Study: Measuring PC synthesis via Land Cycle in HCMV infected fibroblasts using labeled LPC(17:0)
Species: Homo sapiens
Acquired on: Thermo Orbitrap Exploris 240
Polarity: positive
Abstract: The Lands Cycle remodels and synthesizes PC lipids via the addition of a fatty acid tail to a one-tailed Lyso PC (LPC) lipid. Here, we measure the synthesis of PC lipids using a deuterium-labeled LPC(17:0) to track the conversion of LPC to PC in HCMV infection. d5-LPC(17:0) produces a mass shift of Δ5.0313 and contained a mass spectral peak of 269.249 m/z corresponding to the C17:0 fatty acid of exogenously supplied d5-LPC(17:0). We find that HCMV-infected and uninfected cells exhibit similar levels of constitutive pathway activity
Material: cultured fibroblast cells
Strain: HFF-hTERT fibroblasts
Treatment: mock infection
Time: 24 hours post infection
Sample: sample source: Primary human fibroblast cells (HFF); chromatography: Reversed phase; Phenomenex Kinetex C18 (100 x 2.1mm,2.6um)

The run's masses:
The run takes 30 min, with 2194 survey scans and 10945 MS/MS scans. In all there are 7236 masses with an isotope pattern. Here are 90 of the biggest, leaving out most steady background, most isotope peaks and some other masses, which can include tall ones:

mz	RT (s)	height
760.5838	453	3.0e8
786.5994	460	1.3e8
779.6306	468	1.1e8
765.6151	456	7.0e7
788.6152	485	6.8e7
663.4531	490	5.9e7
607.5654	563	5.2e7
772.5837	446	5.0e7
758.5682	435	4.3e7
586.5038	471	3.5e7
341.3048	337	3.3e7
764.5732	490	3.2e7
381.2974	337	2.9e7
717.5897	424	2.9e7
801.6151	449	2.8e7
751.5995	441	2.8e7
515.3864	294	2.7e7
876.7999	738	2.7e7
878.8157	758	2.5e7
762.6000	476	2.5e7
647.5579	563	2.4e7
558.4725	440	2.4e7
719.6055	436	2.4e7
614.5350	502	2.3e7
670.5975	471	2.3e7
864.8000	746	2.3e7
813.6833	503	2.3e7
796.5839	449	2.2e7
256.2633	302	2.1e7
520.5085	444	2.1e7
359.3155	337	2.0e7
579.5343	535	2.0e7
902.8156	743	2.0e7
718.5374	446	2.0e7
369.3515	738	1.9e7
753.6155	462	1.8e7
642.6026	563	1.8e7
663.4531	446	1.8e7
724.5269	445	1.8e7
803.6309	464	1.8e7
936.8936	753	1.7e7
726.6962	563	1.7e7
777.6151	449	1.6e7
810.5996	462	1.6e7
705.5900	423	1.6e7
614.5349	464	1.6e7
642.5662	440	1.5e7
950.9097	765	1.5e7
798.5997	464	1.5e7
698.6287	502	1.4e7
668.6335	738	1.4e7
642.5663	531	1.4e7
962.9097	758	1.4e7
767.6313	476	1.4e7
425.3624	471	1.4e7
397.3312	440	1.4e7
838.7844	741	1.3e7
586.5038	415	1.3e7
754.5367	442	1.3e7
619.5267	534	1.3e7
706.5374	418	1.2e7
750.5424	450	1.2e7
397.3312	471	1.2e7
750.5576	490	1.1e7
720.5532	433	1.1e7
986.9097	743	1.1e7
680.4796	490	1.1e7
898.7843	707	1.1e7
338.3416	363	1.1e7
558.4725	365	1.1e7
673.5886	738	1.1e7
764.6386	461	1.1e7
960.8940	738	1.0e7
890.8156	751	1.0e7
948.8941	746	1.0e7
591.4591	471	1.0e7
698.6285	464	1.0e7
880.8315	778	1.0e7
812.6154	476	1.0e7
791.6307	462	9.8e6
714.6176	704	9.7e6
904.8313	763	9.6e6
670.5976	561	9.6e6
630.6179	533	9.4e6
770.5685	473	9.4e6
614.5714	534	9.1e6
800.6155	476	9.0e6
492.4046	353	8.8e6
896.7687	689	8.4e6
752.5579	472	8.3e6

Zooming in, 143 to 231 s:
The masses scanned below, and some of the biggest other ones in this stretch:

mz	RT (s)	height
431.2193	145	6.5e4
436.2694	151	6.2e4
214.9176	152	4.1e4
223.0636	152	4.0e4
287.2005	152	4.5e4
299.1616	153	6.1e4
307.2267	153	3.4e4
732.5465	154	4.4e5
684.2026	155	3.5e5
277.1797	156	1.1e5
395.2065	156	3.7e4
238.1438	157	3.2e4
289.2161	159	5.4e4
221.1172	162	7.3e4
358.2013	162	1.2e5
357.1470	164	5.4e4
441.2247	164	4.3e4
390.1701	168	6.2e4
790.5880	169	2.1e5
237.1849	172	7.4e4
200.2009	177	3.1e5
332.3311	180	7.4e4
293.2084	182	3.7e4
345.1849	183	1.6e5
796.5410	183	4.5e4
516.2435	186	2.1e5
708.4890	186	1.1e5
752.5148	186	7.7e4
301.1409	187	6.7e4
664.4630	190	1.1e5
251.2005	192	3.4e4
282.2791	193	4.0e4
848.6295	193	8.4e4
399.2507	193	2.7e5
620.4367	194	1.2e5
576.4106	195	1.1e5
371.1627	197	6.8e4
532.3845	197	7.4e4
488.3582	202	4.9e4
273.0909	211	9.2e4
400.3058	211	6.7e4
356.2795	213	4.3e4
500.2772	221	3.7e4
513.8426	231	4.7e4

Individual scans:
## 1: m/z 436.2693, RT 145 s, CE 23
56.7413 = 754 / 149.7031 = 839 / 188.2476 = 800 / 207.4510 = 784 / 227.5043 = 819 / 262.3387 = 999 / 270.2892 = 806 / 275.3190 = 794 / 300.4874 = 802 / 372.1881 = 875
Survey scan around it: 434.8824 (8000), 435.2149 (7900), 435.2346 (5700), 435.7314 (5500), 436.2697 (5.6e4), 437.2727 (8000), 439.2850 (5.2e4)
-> Ion formula probably C24H38NO6+. Another ion of the same compound would help confirm this. Much of the strong signal is not assigned to this ion.

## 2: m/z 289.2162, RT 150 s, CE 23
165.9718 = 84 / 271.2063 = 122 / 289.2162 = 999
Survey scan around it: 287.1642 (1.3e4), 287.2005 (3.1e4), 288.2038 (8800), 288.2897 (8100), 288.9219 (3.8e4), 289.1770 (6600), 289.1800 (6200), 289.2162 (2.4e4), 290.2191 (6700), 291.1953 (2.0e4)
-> Composition C19H29O2+; not identified further. A better scan would help confirm this. Confidence 0.96. The spectrum may be mixed.
Assigned peaks:
289.2162 precursor
271.2063 C19H27O+ loss of H2O
Structure candidates for C19H28O2 [M+H]+, most likely first:
Dehydroepiandrosterone, CC12CCC3C(CC=C4CC(O)CCC43C)C1CCC2=O, p=0.27
CC12CCC3C(CCC4C(=O)CCCC43C)C1CCC2=O, p=0.04
androstanedione, CC12CCC3C(CCC4CC(=O)CCC43C)C1CCC2=O, p=0.04
other, p=0.65

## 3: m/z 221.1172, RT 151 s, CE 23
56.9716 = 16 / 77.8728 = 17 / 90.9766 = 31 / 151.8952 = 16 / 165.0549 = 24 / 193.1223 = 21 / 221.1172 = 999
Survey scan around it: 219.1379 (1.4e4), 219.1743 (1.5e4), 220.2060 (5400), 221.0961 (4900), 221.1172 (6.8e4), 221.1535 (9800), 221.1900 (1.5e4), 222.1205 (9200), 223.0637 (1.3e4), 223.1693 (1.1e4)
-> Composition C13H17O3+; not identified further. A better scan would help confirm this.

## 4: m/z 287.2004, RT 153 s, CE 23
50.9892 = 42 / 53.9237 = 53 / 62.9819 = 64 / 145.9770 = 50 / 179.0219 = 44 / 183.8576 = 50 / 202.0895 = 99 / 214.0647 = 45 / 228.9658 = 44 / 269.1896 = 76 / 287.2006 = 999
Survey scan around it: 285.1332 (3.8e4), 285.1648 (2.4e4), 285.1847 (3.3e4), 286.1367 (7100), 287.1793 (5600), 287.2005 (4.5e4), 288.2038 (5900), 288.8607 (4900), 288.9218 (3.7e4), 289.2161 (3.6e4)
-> Ion formula probably C19H27O2+. A better scan would help confirm this.

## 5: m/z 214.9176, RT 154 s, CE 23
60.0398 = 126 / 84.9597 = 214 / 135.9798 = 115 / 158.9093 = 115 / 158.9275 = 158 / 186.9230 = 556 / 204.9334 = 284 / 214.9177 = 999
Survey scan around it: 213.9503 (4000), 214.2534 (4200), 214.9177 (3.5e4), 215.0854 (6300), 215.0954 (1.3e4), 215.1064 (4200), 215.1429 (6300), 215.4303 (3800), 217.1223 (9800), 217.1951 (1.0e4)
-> Likely inorganic or metal-containing ion. Confidence 0.80. The spectrum may be mixed.

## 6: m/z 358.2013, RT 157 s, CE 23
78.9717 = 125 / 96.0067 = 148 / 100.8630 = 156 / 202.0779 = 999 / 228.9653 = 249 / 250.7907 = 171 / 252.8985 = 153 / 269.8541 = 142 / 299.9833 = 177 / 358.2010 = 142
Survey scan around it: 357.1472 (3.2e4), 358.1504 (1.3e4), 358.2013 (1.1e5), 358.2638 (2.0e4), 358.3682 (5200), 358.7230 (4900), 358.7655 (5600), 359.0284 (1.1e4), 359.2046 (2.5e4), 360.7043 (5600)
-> Ion formula probably C21H28NO4+. A better scan would help confirm this. Much of the strong signal is not assigned to this ion.

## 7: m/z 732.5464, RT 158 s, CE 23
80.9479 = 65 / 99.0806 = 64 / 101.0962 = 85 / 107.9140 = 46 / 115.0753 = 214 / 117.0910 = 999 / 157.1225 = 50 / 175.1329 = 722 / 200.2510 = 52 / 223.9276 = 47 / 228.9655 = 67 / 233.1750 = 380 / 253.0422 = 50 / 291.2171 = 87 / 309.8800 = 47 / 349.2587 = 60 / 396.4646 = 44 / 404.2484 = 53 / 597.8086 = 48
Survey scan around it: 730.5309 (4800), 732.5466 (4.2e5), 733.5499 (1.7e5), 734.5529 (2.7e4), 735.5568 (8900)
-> [M+NH4]+ of C36H74O13, probably PPG (12), CC(O)COC(C)COC(C)COC(C)COC(C)COC(C)COC(C)COC(C)COC(C)COC(C)COC(C)COC(C)CO. Confidence 0.87.
Assigned peaks:
349.2587 C18H37O6+
291.2171 C15H31O5+
233.1750 C12H25O4+
175.1329 C9H19O3+
157.1225 C9H17O2+
117.0910 C6H13O2+
115.0753 C6H11O2+
101.0962 C6H13O+
99.0806 C6H11O+
Structure candidates for C36H74O13 [M+NH4]+, most likely first:
PPG (12), CC(O)COC(C)COC(C)COC(C)COC(C)COC(C)COC(C)COC(C)COC(C)COC(C)COC(C)COC(C)CO, p=0.87
other, p=0.13

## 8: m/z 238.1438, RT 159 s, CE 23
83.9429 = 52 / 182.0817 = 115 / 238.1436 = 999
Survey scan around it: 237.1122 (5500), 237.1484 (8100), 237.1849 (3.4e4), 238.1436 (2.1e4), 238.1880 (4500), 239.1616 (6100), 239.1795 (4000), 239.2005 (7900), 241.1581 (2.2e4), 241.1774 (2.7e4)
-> Composition C13H20NO3+; not identified further. A better scan would help confirm this. Confidence 0.91.
Assigned peaks:
238.1436 precursor
182.0817 C9H12NO3+ loss of C4H8

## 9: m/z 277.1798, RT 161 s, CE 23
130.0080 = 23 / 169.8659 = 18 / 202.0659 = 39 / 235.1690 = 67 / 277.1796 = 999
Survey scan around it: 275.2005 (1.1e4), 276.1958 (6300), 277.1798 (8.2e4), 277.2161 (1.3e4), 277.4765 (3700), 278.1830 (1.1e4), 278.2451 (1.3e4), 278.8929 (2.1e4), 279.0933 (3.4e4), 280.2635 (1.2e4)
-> Ion formula probably C17H25O3+.

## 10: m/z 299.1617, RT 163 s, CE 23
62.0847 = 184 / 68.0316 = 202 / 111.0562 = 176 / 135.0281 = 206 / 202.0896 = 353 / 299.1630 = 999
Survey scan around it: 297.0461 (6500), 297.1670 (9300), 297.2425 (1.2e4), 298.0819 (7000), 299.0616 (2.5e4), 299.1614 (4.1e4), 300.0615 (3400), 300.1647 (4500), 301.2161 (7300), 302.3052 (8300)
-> Composition C17H24NaO3+; not identified further. Another ion of the same compound would help confirm this.

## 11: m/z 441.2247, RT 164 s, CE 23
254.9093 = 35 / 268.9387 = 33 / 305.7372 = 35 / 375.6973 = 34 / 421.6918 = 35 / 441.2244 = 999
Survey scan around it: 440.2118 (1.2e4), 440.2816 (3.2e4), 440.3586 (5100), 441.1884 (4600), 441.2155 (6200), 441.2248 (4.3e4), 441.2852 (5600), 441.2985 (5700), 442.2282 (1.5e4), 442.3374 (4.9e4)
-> Ion formula probably C24H34NaO6+. A better scan would help confirm this.

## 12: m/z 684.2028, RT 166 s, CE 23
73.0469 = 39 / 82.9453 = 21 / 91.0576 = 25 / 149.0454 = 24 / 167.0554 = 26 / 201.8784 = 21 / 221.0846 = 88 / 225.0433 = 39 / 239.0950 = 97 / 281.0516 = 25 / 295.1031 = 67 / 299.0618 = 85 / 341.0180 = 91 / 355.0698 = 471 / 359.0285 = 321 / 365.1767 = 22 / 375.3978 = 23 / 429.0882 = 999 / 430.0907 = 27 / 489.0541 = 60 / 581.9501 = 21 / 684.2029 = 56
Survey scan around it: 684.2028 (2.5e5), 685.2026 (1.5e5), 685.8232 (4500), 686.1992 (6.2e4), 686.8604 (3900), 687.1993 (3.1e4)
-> Likely siloxane background ion. Confidence 0.95.

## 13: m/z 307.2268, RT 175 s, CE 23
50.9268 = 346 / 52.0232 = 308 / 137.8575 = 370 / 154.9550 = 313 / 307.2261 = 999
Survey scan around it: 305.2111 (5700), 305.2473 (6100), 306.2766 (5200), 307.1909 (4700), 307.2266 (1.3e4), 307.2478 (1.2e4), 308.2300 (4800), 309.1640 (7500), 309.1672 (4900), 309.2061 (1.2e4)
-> Ion formula probably C19H31O3+. Another ion of the same compound would help confirm this. The spectrum may be mixed.

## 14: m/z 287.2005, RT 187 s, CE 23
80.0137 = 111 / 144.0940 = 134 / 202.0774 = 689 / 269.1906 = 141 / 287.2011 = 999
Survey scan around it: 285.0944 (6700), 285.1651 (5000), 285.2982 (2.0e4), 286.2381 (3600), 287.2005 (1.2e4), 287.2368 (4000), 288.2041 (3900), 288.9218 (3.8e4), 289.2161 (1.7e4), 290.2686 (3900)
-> Ion formula probably C19H27O2+.

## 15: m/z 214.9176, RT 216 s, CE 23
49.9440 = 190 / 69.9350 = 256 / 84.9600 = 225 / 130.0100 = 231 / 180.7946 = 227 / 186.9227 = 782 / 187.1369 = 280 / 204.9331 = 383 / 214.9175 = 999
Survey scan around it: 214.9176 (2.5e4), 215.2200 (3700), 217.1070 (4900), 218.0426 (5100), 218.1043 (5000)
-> Likely inorganic or metal-containing ion. Confidence 0.65.

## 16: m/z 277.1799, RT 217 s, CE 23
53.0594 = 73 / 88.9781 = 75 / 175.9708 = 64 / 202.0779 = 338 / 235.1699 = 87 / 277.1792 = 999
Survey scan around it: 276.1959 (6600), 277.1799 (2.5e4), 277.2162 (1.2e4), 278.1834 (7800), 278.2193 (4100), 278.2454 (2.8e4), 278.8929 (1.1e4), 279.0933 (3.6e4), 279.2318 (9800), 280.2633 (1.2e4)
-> Ion formula probably C17H25O3+. A better scan would help confirm this.

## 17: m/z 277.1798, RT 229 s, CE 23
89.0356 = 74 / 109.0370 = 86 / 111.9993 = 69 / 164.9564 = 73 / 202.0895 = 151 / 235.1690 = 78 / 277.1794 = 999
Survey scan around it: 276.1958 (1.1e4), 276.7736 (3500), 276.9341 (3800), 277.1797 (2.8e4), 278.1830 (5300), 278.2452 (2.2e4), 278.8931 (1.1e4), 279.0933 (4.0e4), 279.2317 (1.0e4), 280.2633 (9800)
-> Ion formula probably C17H25O3+. A better scan would help confirm this.

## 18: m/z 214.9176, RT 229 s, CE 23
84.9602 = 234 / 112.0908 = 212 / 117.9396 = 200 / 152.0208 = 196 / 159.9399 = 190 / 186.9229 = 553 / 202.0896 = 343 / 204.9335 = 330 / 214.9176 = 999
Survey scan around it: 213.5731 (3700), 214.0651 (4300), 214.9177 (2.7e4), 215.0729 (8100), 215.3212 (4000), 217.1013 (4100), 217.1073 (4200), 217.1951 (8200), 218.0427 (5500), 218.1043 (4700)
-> Likely inorganic or metal-containing ion. Confidence 0.80.

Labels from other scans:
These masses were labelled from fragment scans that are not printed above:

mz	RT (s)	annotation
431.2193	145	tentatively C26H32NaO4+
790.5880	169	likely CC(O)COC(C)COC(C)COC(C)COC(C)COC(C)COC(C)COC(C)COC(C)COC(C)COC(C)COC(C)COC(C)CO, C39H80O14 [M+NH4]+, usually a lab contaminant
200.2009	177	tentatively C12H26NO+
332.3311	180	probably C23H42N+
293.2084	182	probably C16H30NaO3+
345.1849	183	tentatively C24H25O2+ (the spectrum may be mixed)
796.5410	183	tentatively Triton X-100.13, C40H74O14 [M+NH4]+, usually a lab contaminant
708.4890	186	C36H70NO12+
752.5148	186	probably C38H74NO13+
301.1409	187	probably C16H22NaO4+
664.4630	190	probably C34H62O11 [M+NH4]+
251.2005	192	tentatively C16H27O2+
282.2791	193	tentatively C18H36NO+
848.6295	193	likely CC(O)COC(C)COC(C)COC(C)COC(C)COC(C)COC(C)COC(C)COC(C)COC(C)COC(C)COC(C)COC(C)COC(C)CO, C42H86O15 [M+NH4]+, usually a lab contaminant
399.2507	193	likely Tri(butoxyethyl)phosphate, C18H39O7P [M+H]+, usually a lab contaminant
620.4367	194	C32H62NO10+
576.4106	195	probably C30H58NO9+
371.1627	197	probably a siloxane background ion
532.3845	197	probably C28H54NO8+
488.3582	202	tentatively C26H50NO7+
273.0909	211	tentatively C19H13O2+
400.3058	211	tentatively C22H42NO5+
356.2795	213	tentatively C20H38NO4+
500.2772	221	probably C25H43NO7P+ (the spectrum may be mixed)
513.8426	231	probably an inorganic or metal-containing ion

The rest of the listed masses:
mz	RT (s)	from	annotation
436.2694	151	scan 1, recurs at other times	tentatively C24H38NO6+ (the spectrum may be mixed) (perhaps background, or a peak's tail)
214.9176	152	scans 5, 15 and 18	probably an inorganic or metal-containing ion
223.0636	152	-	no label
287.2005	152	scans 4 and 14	tentatively C19H27O2+
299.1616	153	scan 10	probably C17H24NaO3+
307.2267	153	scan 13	tentatively C19H31O3+ (the spectrum may be mixed)
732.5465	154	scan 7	likely PPG (12), C36H74O13 [M+NH4]+, usually a lab contaminant
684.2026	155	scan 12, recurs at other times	probably a siloxane background ion (perhaps background, or a peak's tail)
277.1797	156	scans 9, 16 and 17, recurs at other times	tentatively C17H25O3+ (perhaps background, or a peak's tail)
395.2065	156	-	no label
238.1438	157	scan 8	probably C13H20NO3+
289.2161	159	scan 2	probably C19H29O2+ (the spectrum may be mixed)
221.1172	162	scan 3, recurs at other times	probably C13H17O3+ (perhaps background, or a peak's tail)
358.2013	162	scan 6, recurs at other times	tentatively C21H28NO4+ (the spectrum may be mixed) (perhaps background, or a peak's tail)
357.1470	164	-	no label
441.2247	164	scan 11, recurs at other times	tentatively C24H34NaO6+ (perhaps background, or a peak's tail)
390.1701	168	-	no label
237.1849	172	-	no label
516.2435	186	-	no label